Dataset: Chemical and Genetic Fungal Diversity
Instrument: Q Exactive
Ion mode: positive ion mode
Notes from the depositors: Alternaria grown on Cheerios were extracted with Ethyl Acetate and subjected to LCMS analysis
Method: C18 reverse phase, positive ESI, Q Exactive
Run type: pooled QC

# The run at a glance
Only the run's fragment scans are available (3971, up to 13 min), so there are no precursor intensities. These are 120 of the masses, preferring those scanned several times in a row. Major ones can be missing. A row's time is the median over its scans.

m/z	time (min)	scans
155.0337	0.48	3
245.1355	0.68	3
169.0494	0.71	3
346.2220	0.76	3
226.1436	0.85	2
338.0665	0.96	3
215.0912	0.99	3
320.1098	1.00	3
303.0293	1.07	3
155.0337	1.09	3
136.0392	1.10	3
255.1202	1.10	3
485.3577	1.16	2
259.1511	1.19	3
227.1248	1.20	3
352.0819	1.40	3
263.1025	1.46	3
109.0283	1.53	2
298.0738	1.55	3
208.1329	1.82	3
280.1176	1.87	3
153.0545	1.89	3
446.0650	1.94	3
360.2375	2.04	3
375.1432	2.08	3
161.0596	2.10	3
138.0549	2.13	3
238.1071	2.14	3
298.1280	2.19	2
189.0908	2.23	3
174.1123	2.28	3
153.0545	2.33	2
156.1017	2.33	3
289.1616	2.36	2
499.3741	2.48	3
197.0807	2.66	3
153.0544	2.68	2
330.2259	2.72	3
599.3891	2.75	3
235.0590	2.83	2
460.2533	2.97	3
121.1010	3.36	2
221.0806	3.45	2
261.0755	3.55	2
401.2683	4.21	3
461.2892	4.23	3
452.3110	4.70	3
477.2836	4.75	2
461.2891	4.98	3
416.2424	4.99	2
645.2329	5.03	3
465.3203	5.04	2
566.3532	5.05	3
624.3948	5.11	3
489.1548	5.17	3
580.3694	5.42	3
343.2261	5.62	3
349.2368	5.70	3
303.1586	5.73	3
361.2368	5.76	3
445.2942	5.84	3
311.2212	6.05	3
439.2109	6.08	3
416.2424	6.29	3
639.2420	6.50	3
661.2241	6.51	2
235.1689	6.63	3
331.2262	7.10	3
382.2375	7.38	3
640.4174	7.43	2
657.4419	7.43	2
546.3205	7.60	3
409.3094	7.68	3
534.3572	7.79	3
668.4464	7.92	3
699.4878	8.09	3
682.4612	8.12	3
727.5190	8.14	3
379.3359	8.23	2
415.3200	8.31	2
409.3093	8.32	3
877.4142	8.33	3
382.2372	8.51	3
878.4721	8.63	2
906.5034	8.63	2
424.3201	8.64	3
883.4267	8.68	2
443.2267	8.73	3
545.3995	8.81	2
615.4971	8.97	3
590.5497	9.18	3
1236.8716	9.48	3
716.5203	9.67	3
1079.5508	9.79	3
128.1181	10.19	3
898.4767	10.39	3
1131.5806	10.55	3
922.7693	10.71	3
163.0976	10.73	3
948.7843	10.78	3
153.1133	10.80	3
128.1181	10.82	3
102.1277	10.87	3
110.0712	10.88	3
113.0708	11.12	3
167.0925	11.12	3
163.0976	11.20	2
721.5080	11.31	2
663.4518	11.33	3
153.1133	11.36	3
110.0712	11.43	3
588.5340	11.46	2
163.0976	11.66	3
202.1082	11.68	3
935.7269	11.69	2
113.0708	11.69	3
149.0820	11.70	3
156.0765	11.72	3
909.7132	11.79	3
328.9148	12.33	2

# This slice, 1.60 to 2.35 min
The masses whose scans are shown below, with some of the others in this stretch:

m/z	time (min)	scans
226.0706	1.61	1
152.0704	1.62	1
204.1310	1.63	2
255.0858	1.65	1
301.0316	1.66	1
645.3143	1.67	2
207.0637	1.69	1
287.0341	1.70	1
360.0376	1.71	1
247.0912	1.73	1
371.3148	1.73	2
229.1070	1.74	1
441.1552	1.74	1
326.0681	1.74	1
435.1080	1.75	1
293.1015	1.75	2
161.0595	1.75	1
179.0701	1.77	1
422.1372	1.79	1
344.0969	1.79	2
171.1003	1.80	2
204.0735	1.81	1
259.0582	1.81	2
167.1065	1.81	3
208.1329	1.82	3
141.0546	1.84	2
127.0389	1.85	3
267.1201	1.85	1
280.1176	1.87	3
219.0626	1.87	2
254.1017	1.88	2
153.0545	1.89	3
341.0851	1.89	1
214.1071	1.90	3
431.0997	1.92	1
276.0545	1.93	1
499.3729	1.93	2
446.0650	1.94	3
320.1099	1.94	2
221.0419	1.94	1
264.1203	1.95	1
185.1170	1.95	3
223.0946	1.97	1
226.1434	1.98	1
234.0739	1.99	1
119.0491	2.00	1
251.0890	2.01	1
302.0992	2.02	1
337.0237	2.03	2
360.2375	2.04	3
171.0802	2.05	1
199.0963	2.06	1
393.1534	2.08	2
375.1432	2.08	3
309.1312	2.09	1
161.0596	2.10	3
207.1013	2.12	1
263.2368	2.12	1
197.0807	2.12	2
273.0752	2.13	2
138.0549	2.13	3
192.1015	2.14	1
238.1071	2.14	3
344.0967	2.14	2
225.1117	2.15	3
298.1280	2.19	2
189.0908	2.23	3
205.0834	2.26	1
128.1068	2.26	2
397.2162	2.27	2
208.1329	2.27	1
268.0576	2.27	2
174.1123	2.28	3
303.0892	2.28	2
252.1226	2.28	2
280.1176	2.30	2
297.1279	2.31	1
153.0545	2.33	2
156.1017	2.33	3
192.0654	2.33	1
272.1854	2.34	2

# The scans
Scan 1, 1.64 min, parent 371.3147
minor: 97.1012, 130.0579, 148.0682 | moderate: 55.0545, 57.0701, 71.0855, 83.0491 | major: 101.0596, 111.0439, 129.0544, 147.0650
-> Fragments: 147.0650 C6H11O4+, 129.0544 C6H9O3+. C22H42O4, seen as [M+H]+. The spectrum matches Di(2-ethylhexyl) adipate, C(=O)(CCCCC(=O)OCC(CC)CCCC)OCC(CC)CCCC (MSI level 2). Belongs to Lipids and lipid-like molecules > Fatty Acyls.

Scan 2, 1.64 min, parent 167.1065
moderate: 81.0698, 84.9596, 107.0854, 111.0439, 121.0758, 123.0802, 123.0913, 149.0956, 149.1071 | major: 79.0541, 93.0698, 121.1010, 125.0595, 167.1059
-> Fragments: 125.0595 C7H9O2+, 121.1010 C9H13+, 79.0541 C6H7+. Ion formula C10H15O2+; adduct and structure open. Confidence 1.00.

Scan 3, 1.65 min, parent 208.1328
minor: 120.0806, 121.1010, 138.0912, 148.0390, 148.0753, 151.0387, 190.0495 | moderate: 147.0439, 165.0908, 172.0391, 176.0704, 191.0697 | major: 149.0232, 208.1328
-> Ion formula C12H18NO2+; adduct and structure open. This scan alone may not settle the call.

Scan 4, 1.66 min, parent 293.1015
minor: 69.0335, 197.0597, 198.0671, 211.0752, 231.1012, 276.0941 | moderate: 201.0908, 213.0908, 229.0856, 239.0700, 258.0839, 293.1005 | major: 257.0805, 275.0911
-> [M+H]+, C15H16O6, COc1cc(O)c2c(c1)C1=CC(O)C(O)CC1(C)OC2=O, Altenuene [level 2]. Class: Organoheterocyclic compounds > Benzopyrans.

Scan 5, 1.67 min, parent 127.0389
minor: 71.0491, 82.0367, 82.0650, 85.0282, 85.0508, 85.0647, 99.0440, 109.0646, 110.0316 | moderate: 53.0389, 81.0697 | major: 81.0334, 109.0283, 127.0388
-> Ion formula C6H7O3+; adduct and structure open. Confidence 1.00.

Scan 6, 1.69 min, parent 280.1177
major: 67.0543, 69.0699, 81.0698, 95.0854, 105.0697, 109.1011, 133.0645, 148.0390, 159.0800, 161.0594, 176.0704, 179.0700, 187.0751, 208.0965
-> Assigned product ions: 208.0965 C11H14NO3+, 161.0594 C10H9O2+, 95.0854 C7H11+, 81.0698 C6H9+. Ion C14H18NO5+, likely [M+H]+ of C14H17NO5; structure open. Confidence 0.78.
Candidates for C14H17NO5 [M+H]+, with the chance of each: C=C1C(O)C2(C(=O)N1OC)C(=CCC)C=CC(=O)C2O: 43% | CCC=C1C=CC(=O)C(O)C12C(=O)N(OC)C1(C)OC21: 7% | other: 50%

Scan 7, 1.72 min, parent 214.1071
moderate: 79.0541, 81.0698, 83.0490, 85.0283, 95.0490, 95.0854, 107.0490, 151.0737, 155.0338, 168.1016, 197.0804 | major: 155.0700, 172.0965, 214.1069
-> Assigned ions: 172.0965 C8H14NO3+, 155.0700 C8H11O3+. Ion formula C10H16NO4+; adduct and structure open. Confidence 1.00.

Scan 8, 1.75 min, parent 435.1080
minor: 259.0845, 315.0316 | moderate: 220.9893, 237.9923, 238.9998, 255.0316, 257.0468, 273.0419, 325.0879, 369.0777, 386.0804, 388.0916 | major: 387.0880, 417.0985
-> Likely iron adduct ion: FeC18H25N3O6+. Confidence 0.63.

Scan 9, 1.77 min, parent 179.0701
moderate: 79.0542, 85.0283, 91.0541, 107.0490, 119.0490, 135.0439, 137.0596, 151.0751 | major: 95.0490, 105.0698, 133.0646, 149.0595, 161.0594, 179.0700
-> Assigned product ions: 161.0594 C10H9O2+, 95.0490 C6H7O+. Ion formula C10H11O3+; adduct and structure open. Confidence 1.00.

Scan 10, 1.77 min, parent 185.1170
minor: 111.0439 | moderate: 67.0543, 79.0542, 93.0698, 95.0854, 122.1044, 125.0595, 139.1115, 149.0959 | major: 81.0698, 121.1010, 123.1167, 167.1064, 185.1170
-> Fragment formulas: 167.1064 C10H15O2+, 121.1010 C9H13+, 81.0698 C6H9+. Ion formula C10H17O3+; adduct and structure open. Confidence 1.00.

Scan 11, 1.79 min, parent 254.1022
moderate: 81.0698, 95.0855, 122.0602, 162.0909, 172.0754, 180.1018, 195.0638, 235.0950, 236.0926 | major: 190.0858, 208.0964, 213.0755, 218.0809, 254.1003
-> Fragment formulas: 218.0809 C12H12NO3+, 213.0755 C10H13O5+. Ion formula C12H16NO5+; adduct and structure open. Confidence 1.00.

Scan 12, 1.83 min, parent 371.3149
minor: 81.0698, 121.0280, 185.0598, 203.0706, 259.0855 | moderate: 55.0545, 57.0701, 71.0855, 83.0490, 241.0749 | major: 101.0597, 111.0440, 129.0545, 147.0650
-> Peaks explained: 147.0650 C6H11O4+, 129.0545 C6H9O3+, 111.0440 C6H7O2+, 101.0597 C5H9O2+. C22H42O4, [M+H]+: Di(2-ethylhexyl) adipate or an isomer (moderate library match). CCCCC(CC)COC(=O)CCCCC(=O)OCC(CC)CCCC. (Lipids and lipid-like molecules / Fatty Acyls)

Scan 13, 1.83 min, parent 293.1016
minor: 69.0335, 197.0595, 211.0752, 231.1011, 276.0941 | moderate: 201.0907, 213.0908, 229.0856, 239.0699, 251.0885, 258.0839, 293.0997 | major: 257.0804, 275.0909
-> Neutral losses: H2O (water) to 275.0909, H4O2 (two waters) to 257.0804. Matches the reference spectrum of Altenuene. Formula C15H16O6, ion [M+H]+, structure COc1cc(O)c2c(c1)C1=CC(O)C(O)CC1(C)OC2=O. Class: Organoheterocyclic compounds / Benzopyrans.

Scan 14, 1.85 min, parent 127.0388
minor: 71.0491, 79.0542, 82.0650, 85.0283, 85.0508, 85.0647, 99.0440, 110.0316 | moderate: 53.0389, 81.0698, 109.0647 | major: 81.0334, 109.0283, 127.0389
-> Assigned product ions: 109.0283 C6H5O2+, 99.0440 C5H7O2+, 85.0283 C4H5O2+, 81.0334 C5H5O+, 71.0491 C4H7O+, 53.0389 C4H5+. Ion formula C6H7O3+; adduct and structure open. Confidence 1.00.

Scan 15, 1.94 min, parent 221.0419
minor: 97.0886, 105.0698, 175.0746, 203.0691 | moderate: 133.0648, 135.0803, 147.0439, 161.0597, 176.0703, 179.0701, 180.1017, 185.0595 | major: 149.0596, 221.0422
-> Best ion formula, uncertain: C9H10NaO5+. This scan alone may not settle the call. Confidence 0.76.

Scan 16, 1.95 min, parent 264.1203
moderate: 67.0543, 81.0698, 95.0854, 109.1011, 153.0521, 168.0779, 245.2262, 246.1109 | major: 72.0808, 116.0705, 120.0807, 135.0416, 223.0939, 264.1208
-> Neutral losses: H2O to 246.1109. Ion C12H19NNaO4+, likely [M+Na]+ of C12H19NO4; structure open. This scan alone may not settle the call. Confidence 0.72.

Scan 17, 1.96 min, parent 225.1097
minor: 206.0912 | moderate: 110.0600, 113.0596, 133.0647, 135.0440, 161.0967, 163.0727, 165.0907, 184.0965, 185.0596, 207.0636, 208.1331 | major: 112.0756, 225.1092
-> Best ion formula, uncertain: C10H18NaO4+. This scan alone may not settle the call.

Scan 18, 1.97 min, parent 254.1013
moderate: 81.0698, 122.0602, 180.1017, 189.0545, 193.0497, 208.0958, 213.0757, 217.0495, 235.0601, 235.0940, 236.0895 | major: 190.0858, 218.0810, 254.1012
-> Neutral losses: 2 H2O to 218.0810, CH2O2 to 208.0958, CH2O2 + H2O to 190.0858, C5H8O4 to 122.0602. Assigned ions: 218.0810 C12H12NO3+, 208.0958 C11H14NO3+, 193.0497 C10H9O4+, 190.0858 C11H12NO2+. Ion C12H16NO5+, likely [M+H]+ of C12H15NO5; structure open. Confidence 0.70.

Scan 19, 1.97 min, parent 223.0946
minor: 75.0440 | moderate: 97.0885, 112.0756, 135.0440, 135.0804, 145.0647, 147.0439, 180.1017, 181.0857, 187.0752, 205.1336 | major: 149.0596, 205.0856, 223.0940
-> Best ion formula, uncertain: C10H16NaO4+. This scan alone may not settle the call.

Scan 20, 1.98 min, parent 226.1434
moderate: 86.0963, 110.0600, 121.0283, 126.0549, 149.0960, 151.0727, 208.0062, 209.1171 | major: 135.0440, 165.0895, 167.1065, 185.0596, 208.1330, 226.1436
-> Neutral losses: NH3 to 209.1171, H2O to 208.1330. Assigned product ions: 208.1330 C12H18NO2+, 167.1065 C10H15O2+, 149.0960 C10H13O+, 86.0963 C5H12N+. Ion C12H20NO3+, likely [M+H]+ of C12H19NO3; structure open. Confidence 0.76.

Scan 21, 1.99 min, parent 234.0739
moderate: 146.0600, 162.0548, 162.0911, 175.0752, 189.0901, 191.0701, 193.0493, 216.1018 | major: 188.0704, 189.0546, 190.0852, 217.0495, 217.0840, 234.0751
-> Neutral losses: CO2 to 190.0852.

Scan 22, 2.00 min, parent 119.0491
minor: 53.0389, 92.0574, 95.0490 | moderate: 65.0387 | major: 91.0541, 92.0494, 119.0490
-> Neutral losses: CO to 91.0541. Assigned ions: 91.0541 C7H7+, 65.0387 C5H5+. Ion formula C8H7O+; adduct and structure open. Confidence 0.99.

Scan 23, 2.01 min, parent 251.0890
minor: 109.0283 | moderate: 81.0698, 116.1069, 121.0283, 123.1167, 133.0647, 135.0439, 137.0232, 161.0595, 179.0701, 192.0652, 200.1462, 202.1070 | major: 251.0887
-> Ion C11H16NaO5+, likely [M+Na]+ of C11H16O5; structure open. This scan alone may not settle the call. Confidence 0.86.

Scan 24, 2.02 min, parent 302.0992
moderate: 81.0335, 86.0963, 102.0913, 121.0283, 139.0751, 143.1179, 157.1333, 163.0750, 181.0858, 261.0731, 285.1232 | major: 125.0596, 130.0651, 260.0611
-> Best ion formula, uncertain: C14H17NNaO5+. This scan alone may not settle the call. Confidence 0.72.
Candidates for C14H17NO5 [M+Na]+, with the chance of each: C=C1C(O)C2(C(=O)N1OC)C(=CCC)C=CC(=O)C2O: 15% | CCC=C1C=CC(=O)C(O)C12C(=O)N(OC)C1(C)OC21: 5% | other: 80%

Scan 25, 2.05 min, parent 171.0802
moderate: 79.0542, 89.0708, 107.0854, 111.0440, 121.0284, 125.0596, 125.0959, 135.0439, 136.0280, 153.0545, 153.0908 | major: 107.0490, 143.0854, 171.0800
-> Neutral losses: CO to 143.0854. Low-mass fragments fit 143.0854 C11H11+, 107.0854 C8H11+, 79.0542 C6H7+.

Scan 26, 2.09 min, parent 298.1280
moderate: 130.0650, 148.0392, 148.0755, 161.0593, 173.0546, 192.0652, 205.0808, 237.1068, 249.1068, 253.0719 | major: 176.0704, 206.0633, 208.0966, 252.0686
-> Fragments: 208.0966 C11H14NO3+, 176.0704 C10H10NO2+, 148.0392 C8H6NO2+. Best ion formula, uncertain: C14H20NO6+.

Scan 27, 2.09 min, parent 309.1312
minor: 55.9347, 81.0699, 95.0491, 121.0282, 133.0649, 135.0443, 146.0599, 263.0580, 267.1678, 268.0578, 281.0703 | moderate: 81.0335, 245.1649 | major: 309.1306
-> Best ion formula, uncertain: C14H22NaO6+. This scan alone may not settle the call.

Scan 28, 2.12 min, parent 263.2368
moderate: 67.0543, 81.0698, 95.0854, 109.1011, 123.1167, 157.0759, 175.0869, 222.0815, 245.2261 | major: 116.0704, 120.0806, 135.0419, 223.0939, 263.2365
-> Neutral losses: H2O to 245.2261. Low-mass fragments fit 123.1167 C9H15+, 109.1011 C8H13+, 95.0854 C7H11+, 81.0698 C6H9+, 67.0543 C5H7+.

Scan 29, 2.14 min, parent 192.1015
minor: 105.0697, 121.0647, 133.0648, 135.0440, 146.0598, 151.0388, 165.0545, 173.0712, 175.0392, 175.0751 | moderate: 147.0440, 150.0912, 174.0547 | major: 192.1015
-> Neutral losses: NH3 to 175.0751, C2H2O to 150.0912, C2H7N to 147.0440, C2H6O to 146.0598. Ion formula C11H14NO2+; adduct and structure open. This scan alone may not settle the call. Confidence 0.96.

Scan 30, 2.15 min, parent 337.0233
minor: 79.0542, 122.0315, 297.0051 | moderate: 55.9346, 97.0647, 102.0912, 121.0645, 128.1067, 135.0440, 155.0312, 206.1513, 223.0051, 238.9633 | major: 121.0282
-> Low-mass fragments fit 128.1067 C7H14NO+, 121.0645 C8H9O+, 102.0912 C5H12NO+, 97.0647 C6H9O+. Tentative formulas, best first: C12H9N4O6S+ 0.33.

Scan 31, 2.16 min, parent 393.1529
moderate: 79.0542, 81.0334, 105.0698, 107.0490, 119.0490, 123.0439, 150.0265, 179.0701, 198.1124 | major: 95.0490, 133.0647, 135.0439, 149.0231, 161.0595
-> Peaks explained: 149.0231 C8H5O3+, 95.0490 C6H7O+. Best ion formula, uncertain: C20H25O8+. Confidence 0.81.
Candidates, with the chance of each: Vermiculine, CC(=O)CC1CCC(=O)C=CC(=O)OC(CC(C)=O)CCC(=O)C=CC(=O)O1 as [M+H]+: 19% | Diplopyrone, CC(O)C1C=CC2OC(=O)C=CC2O1 as [2M+H]+: 10% | Diplobifuranylone D, CC(O)C1C=CC(C2C=CC(=O)O2)O1 as [2M+H]+: 3% | other: 68%

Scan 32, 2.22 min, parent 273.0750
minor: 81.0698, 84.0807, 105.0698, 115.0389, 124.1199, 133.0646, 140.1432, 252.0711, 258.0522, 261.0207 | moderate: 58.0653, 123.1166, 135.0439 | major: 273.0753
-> Fragment formulas: 135.0439 C8H7O2+, 133.0646 C9H9O+, 115.0389 C5H7O3+. Best ion formula, uncertain: C15H13O5+.

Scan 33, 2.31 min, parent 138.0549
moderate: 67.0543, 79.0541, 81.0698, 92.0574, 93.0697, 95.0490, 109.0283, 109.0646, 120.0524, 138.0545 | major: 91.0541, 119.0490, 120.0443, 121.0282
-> Neutral losses: NH3 to 121.0282, H2O to 120.0443, HNCO to 95.0490. Assigned ions: 121.0282 C7H5O2+, 120.0443 C7H6NO+, 95.0490 C6H7O+, 79.0541 C6H7+. Ion formula C7H8NO2+; adduct and structure open.

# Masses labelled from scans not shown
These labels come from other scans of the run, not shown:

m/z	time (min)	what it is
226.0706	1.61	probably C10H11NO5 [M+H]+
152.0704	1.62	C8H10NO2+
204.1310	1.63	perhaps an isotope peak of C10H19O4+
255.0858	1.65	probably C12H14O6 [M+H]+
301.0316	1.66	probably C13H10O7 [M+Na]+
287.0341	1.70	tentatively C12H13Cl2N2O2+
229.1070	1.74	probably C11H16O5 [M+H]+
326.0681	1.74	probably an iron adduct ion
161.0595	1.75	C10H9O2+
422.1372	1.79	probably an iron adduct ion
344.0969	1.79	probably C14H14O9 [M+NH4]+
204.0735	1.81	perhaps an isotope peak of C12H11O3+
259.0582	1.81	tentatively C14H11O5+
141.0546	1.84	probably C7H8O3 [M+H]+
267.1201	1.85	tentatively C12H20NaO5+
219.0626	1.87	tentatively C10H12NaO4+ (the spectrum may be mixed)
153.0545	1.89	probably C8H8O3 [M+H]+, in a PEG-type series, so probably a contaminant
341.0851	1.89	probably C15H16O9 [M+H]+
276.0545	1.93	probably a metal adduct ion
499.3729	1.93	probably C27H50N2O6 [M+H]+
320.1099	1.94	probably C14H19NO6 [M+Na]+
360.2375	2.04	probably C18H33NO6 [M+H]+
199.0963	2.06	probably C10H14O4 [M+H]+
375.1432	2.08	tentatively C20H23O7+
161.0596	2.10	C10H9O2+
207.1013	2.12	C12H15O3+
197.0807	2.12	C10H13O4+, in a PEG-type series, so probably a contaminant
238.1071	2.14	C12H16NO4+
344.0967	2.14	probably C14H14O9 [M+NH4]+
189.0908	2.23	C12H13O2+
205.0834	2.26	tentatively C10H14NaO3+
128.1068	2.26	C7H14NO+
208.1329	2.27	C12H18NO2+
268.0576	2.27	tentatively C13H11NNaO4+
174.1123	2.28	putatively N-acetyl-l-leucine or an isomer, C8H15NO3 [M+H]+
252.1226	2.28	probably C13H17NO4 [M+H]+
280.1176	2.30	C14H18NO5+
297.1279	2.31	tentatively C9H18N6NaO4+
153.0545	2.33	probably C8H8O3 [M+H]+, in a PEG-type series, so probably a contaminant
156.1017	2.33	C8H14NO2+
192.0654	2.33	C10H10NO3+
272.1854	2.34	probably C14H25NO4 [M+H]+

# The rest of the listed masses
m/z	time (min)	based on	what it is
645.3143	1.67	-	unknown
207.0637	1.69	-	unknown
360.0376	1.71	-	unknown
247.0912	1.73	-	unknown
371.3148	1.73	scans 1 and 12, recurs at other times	putatively Di(2-ethylhexyl) adipate, C22H42O4 [M+H]+, usually a lab contaminant (perhaps background, or a peak's tail)
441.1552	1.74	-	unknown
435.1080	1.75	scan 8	probably an iron adduct ion
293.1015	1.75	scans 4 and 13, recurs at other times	putatively Altenuene, C15H16O6 [M+H]+ (perhaps background, or a peak's tail)
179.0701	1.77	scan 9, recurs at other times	C10H11O3+ (perhaps background, or a peak's tail)
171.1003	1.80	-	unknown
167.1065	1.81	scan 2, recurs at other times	C10H15O2+ (perhaps background, or a peak's tail)
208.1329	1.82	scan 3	probably C12H18NO2+
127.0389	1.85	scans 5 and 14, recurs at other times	C6H7O3+ (perhaps background, or a peak's tail)
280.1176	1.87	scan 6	probably C14H17NO5 [M+H]+
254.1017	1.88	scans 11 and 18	probably C12H15NO5 [M+H]+
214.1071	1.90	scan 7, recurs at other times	C10H16NO4+ (perhaps background, or a peak's tail)
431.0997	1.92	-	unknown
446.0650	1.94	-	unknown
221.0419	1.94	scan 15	tentatively C9H10NaO5+
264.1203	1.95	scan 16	probably C12H19NO4 [M+Na]+
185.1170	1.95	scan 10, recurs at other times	C10H17O3+ (perhaps background, or a peak's tail)
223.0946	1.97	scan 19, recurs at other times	tentatively C10H16NaO4+ (perhaps background, or a peak's tail)
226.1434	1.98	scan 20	probably C12H19NO3 [M+H]+
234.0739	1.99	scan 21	unknown
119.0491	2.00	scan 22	C8H7O+
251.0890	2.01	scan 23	probably C11H16O5 [M+Na]+
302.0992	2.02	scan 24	tentatively C14H17NNaO5+
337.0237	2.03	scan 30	unknown
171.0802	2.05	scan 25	unknown
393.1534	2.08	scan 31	tentatively C20H25O8+
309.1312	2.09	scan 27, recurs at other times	tentatively C14H22NaO6+ (perhaps background, or a peak's tail)
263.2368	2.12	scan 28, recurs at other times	unknown (perhaps background, or a peak's tail)
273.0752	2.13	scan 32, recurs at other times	tentatively C15H13O5+ (perhaps background, or a peak's tail)
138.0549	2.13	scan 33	probably C7H8NO2+
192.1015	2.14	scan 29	probably C11H14NO2+
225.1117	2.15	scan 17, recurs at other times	tentatively C10H18NaO4+ (perhaps background, or a peak's tail)
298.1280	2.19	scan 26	tentatively C14H20NO6+
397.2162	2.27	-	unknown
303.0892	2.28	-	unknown